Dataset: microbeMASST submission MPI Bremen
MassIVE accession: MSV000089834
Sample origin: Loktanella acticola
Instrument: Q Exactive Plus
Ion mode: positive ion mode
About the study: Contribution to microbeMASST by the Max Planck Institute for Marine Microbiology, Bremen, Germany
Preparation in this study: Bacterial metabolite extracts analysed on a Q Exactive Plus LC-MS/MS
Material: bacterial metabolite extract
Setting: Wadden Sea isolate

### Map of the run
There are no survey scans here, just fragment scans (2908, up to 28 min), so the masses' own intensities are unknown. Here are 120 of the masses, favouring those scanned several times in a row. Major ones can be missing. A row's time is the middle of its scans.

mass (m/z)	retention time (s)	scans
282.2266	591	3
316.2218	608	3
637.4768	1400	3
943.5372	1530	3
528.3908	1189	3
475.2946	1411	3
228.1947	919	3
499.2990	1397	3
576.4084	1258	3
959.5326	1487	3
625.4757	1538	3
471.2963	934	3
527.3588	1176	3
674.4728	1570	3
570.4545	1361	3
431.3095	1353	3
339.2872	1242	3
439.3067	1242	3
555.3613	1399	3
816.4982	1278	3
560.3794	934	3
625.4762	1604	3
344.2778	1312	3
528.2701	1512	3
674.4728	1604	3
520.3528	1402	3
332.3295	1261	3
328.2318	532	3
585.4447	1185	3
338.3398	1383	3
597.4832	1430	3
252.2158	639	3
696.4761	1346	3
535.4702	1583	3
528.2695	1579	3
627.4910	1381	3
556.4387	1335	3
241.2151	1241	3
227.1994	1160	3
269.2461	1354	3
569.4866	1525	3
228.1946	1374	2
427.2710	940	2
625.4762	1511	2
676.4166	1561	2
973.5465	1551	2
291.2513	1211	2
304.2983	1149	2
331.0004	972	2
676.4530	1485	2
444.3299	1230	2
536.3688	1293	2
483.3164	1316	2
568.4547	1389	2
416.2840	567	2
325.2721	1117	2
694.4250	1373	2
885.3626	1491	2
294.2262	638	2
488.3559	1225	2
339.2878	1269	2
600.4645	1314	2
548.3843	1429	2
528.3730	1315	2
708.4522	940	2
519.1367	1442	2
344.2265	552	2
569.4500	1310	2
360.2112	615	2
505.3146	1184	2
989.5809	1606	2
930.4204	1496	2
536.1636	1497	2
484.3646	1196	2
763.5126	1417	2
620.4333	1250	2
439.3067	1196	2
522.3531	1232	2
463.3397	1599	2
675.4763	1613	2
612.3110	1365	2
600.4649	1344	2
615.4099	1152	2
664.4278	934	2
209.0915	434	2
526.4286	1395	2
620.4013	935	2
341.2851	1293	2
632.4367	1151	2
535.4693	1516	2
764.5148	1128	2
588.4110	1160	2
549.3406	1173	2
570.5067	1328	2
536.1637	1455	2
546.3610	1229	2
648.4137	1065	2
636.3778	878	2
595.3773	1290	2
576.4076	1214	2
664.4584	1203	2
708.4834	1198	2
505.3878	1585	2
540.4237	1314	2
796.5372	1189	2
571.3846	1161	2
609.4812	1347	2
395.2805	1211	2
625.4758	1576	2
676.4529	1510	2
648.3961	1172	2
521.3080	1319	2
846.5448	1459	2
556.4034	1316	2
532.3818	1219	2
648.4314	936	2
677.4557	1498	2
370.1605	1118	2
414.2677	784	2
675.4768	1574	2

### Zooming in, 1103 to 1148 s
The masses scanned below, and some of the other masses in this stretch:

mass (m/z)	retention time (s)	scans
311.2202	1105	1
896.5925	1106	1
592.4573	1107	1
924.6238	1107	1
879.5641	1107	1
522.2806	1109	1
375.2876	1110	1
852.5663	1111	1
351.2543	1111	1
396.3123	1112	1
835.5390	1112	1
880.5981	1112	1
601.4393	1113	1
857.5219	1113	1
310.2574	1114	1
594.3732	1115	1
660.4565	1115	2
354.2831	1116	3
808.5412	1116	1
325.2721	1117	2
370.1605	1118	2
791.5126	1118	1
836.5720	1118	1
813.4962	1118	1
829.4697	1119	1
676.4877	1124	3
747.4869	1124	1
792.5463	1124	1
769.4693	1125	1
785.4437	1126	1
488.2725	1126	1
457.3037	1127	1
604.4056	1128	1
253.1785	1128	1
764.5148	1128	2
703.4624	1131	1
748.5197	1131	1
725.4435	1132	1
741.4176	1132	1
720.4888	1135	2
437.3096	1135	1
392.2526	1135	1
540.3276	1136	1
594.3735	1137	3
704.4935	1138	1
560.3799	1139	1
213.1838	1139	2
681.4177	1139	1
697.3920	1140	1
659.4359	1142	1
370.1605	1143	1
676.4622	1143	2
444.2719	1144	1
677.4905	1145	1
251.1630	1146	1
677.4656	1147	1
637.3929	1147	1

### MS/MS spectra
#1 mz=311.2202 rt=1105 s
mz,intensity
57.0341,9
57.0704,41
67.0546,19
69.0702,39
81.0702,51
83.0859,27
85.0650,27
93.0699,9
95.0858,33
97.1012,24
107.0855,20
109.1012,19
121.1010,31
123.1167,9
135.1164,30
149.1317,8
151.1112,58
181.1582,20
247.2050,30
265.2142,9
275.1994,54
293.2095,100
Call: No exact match. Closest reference: 8-hydroxy-8-(3-octyloxiran-2-yl)octanoic acid, CCCCCCCCC1OC1C(O)CCCCCCC(=O)O ([M+H-H2O]+ 297.2424), shifted by +13.9793 (+O -H2). Ion formula C18H31O4+. Treat the relationship as a lead only.
Fragment ions: 57.0704 = C4H9+; 67.0546 = C5H7+; 69.0702 = C5H9+; 81.0702 = C6H9+; 83.0859 = C6H11+; 85.0650 = C5H9O+; 93.0699 = C7H9+; 95.0858 = C7H11+; 97.1012 = C7H13+; 107.0855 = C8H11+; 109.1012 = C8H13+; 121.1010 = C9H13+; 123.1167 = C9H15+; 135.1164 = C10H15+; 149.1317 = C11H17+; 151.1112 = C10H15O+; 247.2050 = C17H27O+ (loss of CH2O2 + H2O); 275.1994 = C18H27O2+ (loss of 2 H2O)

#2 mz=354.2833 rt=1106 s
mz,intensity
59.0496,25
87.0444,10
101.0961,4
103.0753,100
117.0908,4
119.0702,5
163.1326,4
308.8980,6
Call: Likely formula C17H36O6 ([M+NH4]+, ion C17H40NO6+). Likely class: Organooxygen compounds.
Fragment ions: 59.0496 = C3H7O+; 87.0444 = C4H7O2+; 103.0753 = C5H11O2+; 117.0908 = C6H13O2+; 119.0702 = C5H11O3+
Candidates for C17H36O6 [M+NH4]+, with the chance of each: 25% CCCCOCCOCCOCOCCOCCOCCCC; 75% something else

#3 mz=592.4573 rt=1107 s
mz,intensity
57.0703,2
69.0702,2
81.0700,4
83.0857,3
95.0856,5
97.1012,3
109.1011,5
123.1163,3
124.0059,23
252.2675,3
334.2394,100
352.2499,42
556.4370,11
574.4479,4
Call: Likely formula C32H65NO6S ([M+H]+, ion C32H66NO6S+). Likely class: Fatty Acyls.
Fragment ions: 95.0856 = C7H11+; 109.1011 = C8H13+; 124.0059 = C2H6NO3S+; 334.2394 = C17H36NO3S+; 352.2499 = C17H38NO4S+; 556.4370 = C32H62NO4S+ (loss of 2 H2O); 574.4479 = C32H64NO5S+ (loss of H2O)
Candidates for C32H65NO6S [M+H]+, with the chance of each: 23% CC(C)CCCCCCCCCCCC(O)C(CS(=O)(=O)O)NC(=O)C(O)CCCCCCCCCCC(C)C; 3% CCCCCCCCCCCCCCC(O)C(CS(=O)(=O)O)NC(=O)C(O)CCCCCCCCCCCCC; 74% something else

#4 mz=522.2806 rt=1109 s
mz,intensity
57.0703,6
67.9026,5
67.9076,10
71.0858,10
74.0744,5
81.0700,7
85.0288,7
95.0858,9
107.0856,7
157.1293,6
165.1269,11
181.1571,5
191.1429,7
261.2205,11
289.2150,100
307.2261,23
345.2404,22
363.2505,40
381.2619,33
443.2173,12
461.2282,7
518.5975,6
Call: The ion is C24H45NO9P+.
Fragment ions: 57.0703 = C4H9+; 71.0858 = C5H11+; 81.0700 = C6H9+; 85.0288 = C4H5O2+; 95.0858 = C7H11+; 107.0856 = C8H11+; 165.1269 = C11H17O+; 191.1429 = C13H19O+; 261.2205 = C18H29O+; 289.2150 = C19H29O2+; 307.2261 = C19H31O3+; 381.2619 = C22H37O5+; 443.2173 = C22H36O7P+; 461.2282 = C22H38O8P+ (loss of C2H7NO)

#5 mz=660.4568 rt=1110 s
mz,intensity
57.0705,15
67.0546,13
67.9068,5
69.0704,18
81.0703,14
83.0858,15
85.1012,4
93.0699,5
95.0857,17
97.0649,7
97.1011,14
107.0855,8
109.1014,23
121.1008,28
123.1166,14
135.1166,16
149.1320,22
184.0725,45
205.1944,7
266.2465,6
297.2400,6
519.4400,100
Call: The ion is C35H67NO8P+. Likely class: Glycerophospholipids.
Fragment ions: 57.0705 = C4H9+; 67.0546 = C5H7+; 69.0704 = C5H9+; 81.0703 = C6H9+; 83.0858 = C6H11+; 85.1012 = C6H13+; 93.0699 = C7H9+; 95.0857 = C7H11+; 97.0649 = C6H9O+; 97.1011 = C7H13+; 107.0855 = C8H11+; 109.1014 = C8H13+; 121.1008 = C9H13+; 123.1166 = C9H15+; 135.1166 = C10H15+; 149.1320 = C11H17+; 184.0725 = C5H15NO4P+; 205.1944 = C15H25+; 266.2465 = C17H32NO+; 519.4400 = C33H59O4+

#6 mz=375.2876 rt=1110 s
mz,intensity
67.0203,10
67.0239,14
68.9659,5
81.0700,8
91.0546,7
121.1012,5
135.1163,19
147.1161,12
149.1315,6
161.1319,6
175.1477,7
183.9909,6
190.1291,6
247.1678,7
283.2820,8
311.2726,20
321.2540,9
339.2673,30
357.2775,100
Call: The ion is C24H39O3+. Likely class: Steroids and steroid derivatives.
Fragment ions: 81.0700 = C6H9+; 91.0546 = C7H7+; 121.1012 = C9H13+; 135.1163 = C10H15+; 147.1161 = C11H15+; 149.1315 = C11H17+; 161.1319 = C12H17+; 175.1477 = C13H19+; 311.2726 = C23H35+ (loss of CH2O2 + H2O); 339.2673 = C24H35O+ (loss of 2 H2O); 357.2775 = C24H37O2+ (loss of H2O)

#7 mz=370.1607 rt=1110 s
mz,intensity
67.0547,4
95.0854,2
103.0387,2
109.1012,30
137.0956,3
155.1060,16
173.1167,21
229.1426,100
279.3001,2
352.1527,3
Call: The ion is C14H29NO8P+. Likely class: Glycerophospholipids.
Fragment ions: 109.1012 = C8H13+; 155.1060 = C9H15O2+; 173.1167 = C9H17O3+; 229.1426 = C12H21O4+

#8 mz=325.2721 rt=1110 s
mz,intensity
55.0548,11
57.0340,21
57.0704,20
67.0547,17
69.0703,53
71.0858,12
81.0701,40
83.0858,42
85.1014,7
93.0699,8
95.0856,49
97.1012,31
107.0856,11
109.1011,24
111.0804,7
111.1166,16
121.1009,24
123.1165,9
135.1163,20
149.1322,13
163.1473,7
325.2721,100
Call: Likely formula C20H38O4 ([M+H-H2O]+, ion C20H37O3+). Likely class: Glycerolipids.
Fragment ions: 55.0548 = C4H7+; 57.0340 = C3H5O+; 57.0704 = C4H9+; 67.0547 = C5H7+; 69.0703 = C5H9+; 71.0858 = C5H11+; 81.0701 = C6H9+; 83.0858 = C6H11+; 85.1014 = C6H13+; 93.0699 = C7H9+; 95.0856 = C7H11+; 97.1012 = C7H13+; 107.0856 = C8H11+; 109.1011 = C8H13+; 111.0804 = C7H11O+; 111.1166 = C8H15+; 121.1009 = C9H13+; 123.1165 = C9H15+; 135.1163 = C10H15+; 149.1322 = C11H17+; 163.1473 = C12H19+; 325.2721 = C20H37O3+ precursor

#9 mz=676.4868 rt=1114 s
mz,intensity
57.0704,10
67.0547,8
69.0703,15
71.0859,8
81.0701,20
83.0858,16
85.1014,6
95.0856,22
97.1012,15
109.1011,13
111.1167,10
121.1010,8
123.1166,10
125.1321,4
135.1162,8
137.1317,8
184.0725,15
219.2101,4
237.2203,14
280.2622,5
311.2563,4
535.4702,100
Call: The ion is C36H71NO8P+. Likely class: Glycerophospholipids.
Fragment ions: 57.0704 = C4H9+; 67.0547 = C5H7+; 69.0703 = C5H9+; 71.0859 = C5H11+; 81.0701 = C6H9+; 83.0858 = C6H11+; 85.1014 = C6H13+; 95.0856 = C7H11+; 97.1012 = C7H13+; 109.1011 = C8H13+; 111.1167 = C8H15+; 121.1010 = C9H13+; 123.1166 = C9H15+; 125.1321 = C9H17+; 135.1162 = C10H15+; 137.1317 = C10H17+; 184.0725 = C5H15NO4P+; 219.2101 = C16H27+; 237.2203 = C16H29O+; 280.2622 = C18H34NO+; 535.4702 = C34H63O4+

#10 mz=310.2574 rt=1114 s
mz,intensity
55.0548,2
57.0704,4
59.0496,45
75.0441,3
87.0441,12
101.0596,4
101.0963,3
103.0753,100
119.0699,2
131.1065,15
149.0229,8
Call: Likely formula C15H32O5 ([M+NH4]+, ion C15H36NO5+). Likely class: Organooxygen compounds.
Fragment ions: 59.0496 = C3H7O+; 87.0441 = C4H7O2+; 103.0753 = C5H11O2+; 131.1065 = C7H15O2+
Candidates for C15H32O5 [M+NH4]+, with the chance of each: 19% CCCCOCCOCCOCOCCOCCCC (in silico); 81% something else

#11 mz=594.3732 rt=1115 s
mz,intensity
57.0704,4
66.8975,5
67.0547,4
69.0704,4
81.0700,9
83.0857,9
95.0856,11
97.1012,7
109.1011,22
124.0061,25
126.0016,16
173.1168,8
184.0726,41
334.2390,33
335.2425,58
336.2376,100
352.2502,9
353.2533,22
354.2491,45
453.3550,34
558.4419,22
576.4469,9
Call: The ion is C29H57NO9P+. Likely class: Glycerophospholipids.
Fragment ions: 57.0704 = C4H9+; 69.0704 = C5H9+; 81.0700 = C6H9+; 83.0857 = C6H11+; 95.0856 = C7H11+; 97.1012 = C7H13+; 109.1011 = C8H13+; 173.1168 = C9H17O3+; 184.0726 = C5H15NO4P+; 335.2425 = C17H35O6+; 336.2376 = C16H34NO6+; 453.3550 = C27H49O5+

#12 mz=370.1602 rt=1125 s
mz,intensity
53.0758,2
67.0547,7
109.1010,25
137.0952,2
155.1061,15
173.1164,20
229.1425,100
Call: The ion is C14H29NO8P+. Likely class: Glycerophospholipids.
Fragment ions: 67.0547 = C5H7+; 109.1010 = C8H13+; 155.1061 = C9H15O2+; 173.1164 = C9H17O3+; 229.1425 = C12H21O4+

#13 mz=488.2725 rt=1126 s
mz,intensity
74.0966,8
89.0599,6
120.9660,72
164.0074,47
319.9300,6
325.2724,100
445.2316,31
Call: Likely formula C22H44NO7P ([M+Na]+, ion C22H44NNaO7P+). Likely class: Glycerophospholipids.
Fragment ions: 74.0966 = C4H12N+; 89.0599 = C4H9O2+; 164.0074 = C2H8NNaO4P+; 325.2724 = C20H37O3+; 445.2316 = C20H39NaO7P+ (loss of C2H5N)

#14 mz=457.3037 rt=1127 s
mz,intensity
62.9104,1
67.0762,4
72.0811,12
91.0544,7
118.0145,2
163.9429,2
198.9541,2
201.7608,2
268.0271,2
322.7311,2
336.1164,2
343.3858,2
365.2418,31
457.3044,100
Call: Tentative composition C27H41N2O4+.
Fragment ions: 72.0811 = C4H10N+; 91.0544 = C7H7+; 365.2418 = C20H33N2O4+ (loss of C7H8); 457.3044 = C27H41N2O4+ precursor

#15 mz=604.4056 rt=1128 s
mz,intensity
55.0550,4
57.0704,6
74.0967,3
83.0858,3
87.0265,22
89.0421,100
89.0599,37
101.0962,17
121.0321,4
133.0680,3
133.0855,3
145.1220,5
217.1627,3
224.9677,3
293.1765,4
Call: Low-mass fragments fit 145.1220 C8H17O2+, 101.0962 C6H13O+, 89.0599 C4H9O2+, 57.0704 C4H9+. Often a marker: 89.0599 (polyethylene glycol unit); isomers are possible.

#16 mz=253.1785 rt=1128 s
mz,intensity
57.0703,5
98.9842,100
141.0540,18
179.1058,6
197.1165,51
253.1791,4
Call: Likely formula C15H24O3 ([M+H]+, ion C15H25O3+). Much of the strong signal is not assigned to this ion.

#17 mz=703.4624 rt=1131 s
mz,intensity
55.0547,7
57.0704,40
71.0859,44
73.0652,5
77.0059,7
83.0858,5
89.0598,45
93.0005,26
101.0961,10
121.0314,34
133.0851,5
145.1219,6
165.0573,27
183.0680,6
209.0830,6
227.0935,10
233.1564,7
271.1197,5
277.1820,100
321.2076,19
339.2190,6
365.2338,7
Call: Low-mass fragments fit 145.1219 C8H17O2+, 101.0961 C6H13O+, 89.0598 C4H9O2+, 83.0858 C6H11+, 71.0859 C5H11+, 57.0704 C4H9+, 55.0547 C4H7+. Often a marker: 89.0598 (polyethylene glycol unit); isomers are possible.

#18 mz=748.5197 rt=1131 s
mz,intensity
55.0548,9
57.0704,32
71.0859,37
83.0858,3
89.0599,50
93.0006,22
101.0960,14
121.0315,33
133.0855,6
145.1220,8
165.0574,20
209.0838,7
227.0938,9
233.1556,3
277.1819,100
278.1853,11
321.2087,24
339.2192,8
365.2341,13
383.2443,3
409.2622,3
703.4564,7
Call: Low-mass fragments fit 145.1220 C8H17O2+, 133.0855 C6H13O3+, 101.0960 C6H13O+, 89.0599 C4H9O2+, 71.0859 C5H11+, 57.0704 C4H9+, 55.0548 C4H7+. Often a marker: 89.0599 (polyethylene glycol unit); isomers are possible.

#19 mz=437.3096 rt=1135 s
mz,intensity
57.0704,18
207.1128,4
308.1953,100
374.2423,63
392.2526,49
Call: Tentative composition C23H41N4O4+.
Fragment ions: 57.0704 = C4H9+; 308.1953 = C16H26N3O3+; 374.2423 = C21H32N3O3+; 392.2526 = C21H34N3O4+ (loss of C2H7N)

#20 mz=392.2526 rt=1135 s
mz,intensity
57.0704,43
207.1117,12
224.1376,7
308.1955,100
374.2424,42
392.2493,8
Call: Tentative composition C21H34N3O4+.
Fragment ions: 57.0704 = C4H9+; 207.1117 = C11H15N2O2+; 308.1955 = C16H26N3O3+ (loss of C5H8O); 374.2424 = C21H32N3O3+ (loss of H2O); 392.2493 = C21H34N3O4+ precursor

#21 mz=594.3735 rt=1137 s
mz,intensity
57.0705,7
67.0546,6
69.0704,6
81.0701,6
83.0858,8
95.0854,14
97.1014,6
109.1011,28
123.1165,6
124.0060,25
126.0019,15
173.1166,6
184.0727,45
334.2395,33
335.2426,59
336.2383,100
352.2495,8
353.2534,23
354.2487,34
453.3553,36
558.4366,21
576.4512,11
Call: The ion is C29H57NO9P+. Likely class: Glycerophospholipids.
Fragment ions: 57.0705 = C4H9+; 67.0546 = C5H7+; 69.0704 = C5H9+; 81.0701 = C6H9+; 83.0858 = C6H11+; 95.0854 = C7H11+; 97.1014 = C7H13+; 109.1011 = C8H13+; 123.1165 = C9H15+; 173.1166 = C9H17O3+; 184.0727 = C5H15NO4P+; 335.2426 = C17H35O6+; 336.2383 = C16H34NO6+; 453.3553 = C27H49O5+

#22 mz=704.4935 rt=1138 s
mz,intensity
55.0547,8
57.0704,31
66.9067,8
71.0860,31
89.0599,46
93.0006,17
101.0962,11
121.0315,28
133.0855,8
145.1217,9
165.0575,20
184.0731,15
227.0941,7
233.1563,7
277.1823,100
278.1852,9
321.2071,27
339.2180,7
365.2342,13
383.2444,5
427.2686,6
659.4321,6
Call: Tentative composition C37H70NO11+. The call may need more than this one scan.
Fragment ions: 55.0547 = C4H7+; 57.0704 = C4H9+; 71.0860 = C5H11+; 101.0962 = C6H13O+; 145.1217 = C8H17O2+; 165.0575 = C12H7N+•; 277.1823 = C20H23N+•; 321.2071 = C22H27NO+•; 365.2342 = C24H31NO2+•; 427.2686 = C23H39O7+

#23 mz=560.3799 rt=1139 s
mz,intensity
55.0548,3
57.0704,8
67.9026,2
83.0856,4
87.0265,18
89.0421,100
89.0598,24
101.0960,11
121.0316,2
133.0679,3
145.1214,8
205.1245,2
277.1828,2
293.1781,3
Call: Tentative composition C26H58NO9S+.
Fragment ions: 57.0704 = C4H9+; 87.0265 = C4H7S+; 89.0421 = C4H9S+; 89.0598 = C4H9O2+; 101.0960 = C6H13O+; 145.1214 = C8H17O2+
Candidates for C26H54O9S [M+NH4]+, with the chance of each: 15% CCCCOCCOCCOCCOCCOCCSCCOCCOCCOCCOCCCC (in silico); 85% something else

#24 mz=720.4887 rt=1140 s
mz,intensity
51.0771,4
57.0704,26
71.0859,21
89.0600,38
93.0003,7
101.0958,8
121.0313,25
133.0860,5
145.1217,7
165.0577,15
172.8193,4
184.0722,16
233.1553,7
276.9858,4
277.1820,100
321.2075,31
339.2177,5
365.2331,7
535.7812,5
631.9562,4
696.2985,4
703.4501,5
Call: Tentative composition C34H74NO12S+.
Fragment ions: 57.0704 = C4H9+; 71.0859 = C5H11+; 89.0600 = C4H9O2+; 93.0003 = C2H5O2S+; 101.0958 = C6H13O+; 121.0313 = C4H9O2S+; 133.0860 = C6H13O3+; 145.1217 = C8H17O2+; 165.0577 = C6H13O3S+; 276.9858 = C5H9O11S+; 321.2075 = C22H27NO+•; 365.2331 = C21H33O5+

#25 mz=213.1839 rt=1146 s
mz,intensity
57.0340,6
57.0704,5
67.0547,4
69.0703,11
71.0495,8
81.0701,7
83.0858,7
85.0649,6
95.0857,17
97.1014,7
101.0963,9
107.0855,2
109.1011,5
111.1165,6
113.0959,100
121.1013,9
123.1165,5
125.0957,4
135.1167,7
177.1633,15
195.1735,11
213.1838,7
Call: Likely formula C13H24O2 ([M+H]+, ion C13H25O2+).
Fragment ions: 57.0340 = C3H5O+; 57.0704 = C4H9+; 69.0703 = C5H9+; 71.0495 = C4H7O+; 81.0701 = C6H9+; 83.0858 = C6H11+; 85.0649 = C5H9O+; 95.0857 = C7H11+; 97.1014 = C7H13+; 101.0963 = C6H13O+; 109.1011 = C8H13+; 111.1165 = C8H15+; 113.0959 = C7H13O+; 123.1165 = C9H15+ (loss of C4H10O2); 125.0957 = C8H13O+ (loss of C5H12O); 135.1167 = C10H15+; 177.1633 = C13H21+ (loss of 2 H2O); 195.1735 = C13H23O+ (loss of H2O); 213.1838 = C13H25O2+ precursor

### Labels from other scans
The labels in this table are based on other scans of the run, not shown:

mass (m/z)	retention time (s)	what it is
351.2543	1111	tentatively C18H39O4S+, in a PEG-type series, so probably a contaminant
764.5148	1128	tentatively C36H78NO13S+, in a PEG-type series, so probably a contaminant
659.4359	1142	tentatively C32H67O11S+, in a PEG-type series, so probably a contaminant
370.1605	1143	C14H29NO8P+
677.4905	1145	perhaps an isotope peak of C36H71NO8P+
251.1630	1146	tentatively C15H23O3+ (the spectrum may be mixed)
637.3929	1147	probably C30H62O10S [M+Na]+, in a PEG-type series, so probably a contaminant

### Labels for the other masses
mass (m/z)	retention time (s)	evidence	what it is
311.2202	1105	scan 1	C18H31O4+
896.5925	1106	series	likely an ethoxylated polymer, one of a series with steps of C2H4O
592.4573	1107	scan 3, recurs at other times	probably C32H65NO6S [M+H]+ (perhaps background, or a peak's tail)
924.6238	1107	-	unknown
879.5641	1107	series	likely an ethoxylated polymer, one of a series with steps of C2H4O
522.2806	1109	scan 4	C24H45NO9P+
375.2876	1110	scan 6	C24H39O3+
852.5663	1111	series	likely an ethoxylated polymer, one of a series with steps of C2H4O
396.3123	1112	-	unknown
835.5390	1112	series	likely an ethoxylated polymer, one of a series with steps of C2H4O
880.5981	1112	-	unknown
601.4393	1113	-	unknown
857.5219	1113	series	likely an ethoxylated polymer, one of a series with steps of C2H4O
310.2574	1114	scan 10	probably C15H32O5 [M+NH4]+
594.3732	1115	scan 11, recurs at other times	C29H57NO9P+ (perhaps background, or a peak's tail)
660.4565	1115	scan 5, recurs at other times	C35H67NO8P+ (perhaps background, or a peak's tail)
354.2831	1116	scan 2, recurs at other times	probably C17H36O6 [M+NH4]+ (perhaps background, or a peak's tail)
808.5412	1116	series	likely an ethoxylated polymer, one of a series with steps of C2H4O
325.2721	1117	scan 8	probably C20H38O4 [M+H-H2O]+
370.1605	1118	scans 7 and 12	C14H29NO8P+
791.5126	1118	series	likely an ethoxylated polymer, one of a series with steps of C2H4O
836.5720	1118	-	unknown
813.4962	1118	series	likely an ethoxylated polymer, one of a series with steps of C2H4O
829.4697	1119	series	likely an ethoxylated polymer, one of a series with steps of C2H4O
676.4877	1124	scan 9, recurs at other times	C36H71NO8P+ (perhaps background, or a peak's tail)
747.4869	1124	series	likely an ethoxylated polymer, one of a series with steps of C2H4O
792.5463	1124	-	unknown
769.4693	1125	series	likely an ethoxylated polymer, one of a series with steps of C2H4O
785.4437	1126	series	likely an ethoxylated polymer, one of a series with steps of C2H4O
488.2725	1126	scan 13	probably C22H44NO7P [M+Na]+
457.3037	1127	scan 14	tentatively C27H41N2O4+
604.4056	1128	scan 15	unknown
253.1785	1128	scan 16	probably C15H24O3 [M+H]+ (the spectrum may be mixed)
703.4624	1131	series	likely an ethoxylated polymer, one of a series with steps of C2H4O
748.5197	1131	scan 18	unknown
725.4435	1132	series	likely an ethoxylated polymer, one of a series with steps of C2H4O
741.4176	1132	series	likely an ethoxylated polymer, one of a series with steps of C2H4O
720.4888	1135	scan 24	tentatively C34H74NO12S+, in a PEG-type series, so probably a contaminant
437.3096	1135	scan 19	tentatively C23H41N4O4+
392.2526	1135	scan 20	tentatively C21H34N3O4+
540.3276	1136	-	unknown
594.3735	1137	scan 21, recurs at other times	C29H57NO9P+ (perhaps background, or a peak's tail)
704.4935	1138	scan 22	tentatively C37H70NO11+
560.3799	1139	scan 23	tentatively C26H58NO9S+
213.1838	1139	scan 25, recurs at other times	probably C13H24O2 [M+H]+ (perhaps background, or a peak's tail)
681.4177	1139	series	likely an ethoxylated polymer, one of a series with steps of C2H4O
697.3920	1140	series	likely an ethoxylated polymer, one of a series with steps of C2H4O
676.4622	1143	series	likely an ethoxylated polymer, one of a series with steps of C2H4O
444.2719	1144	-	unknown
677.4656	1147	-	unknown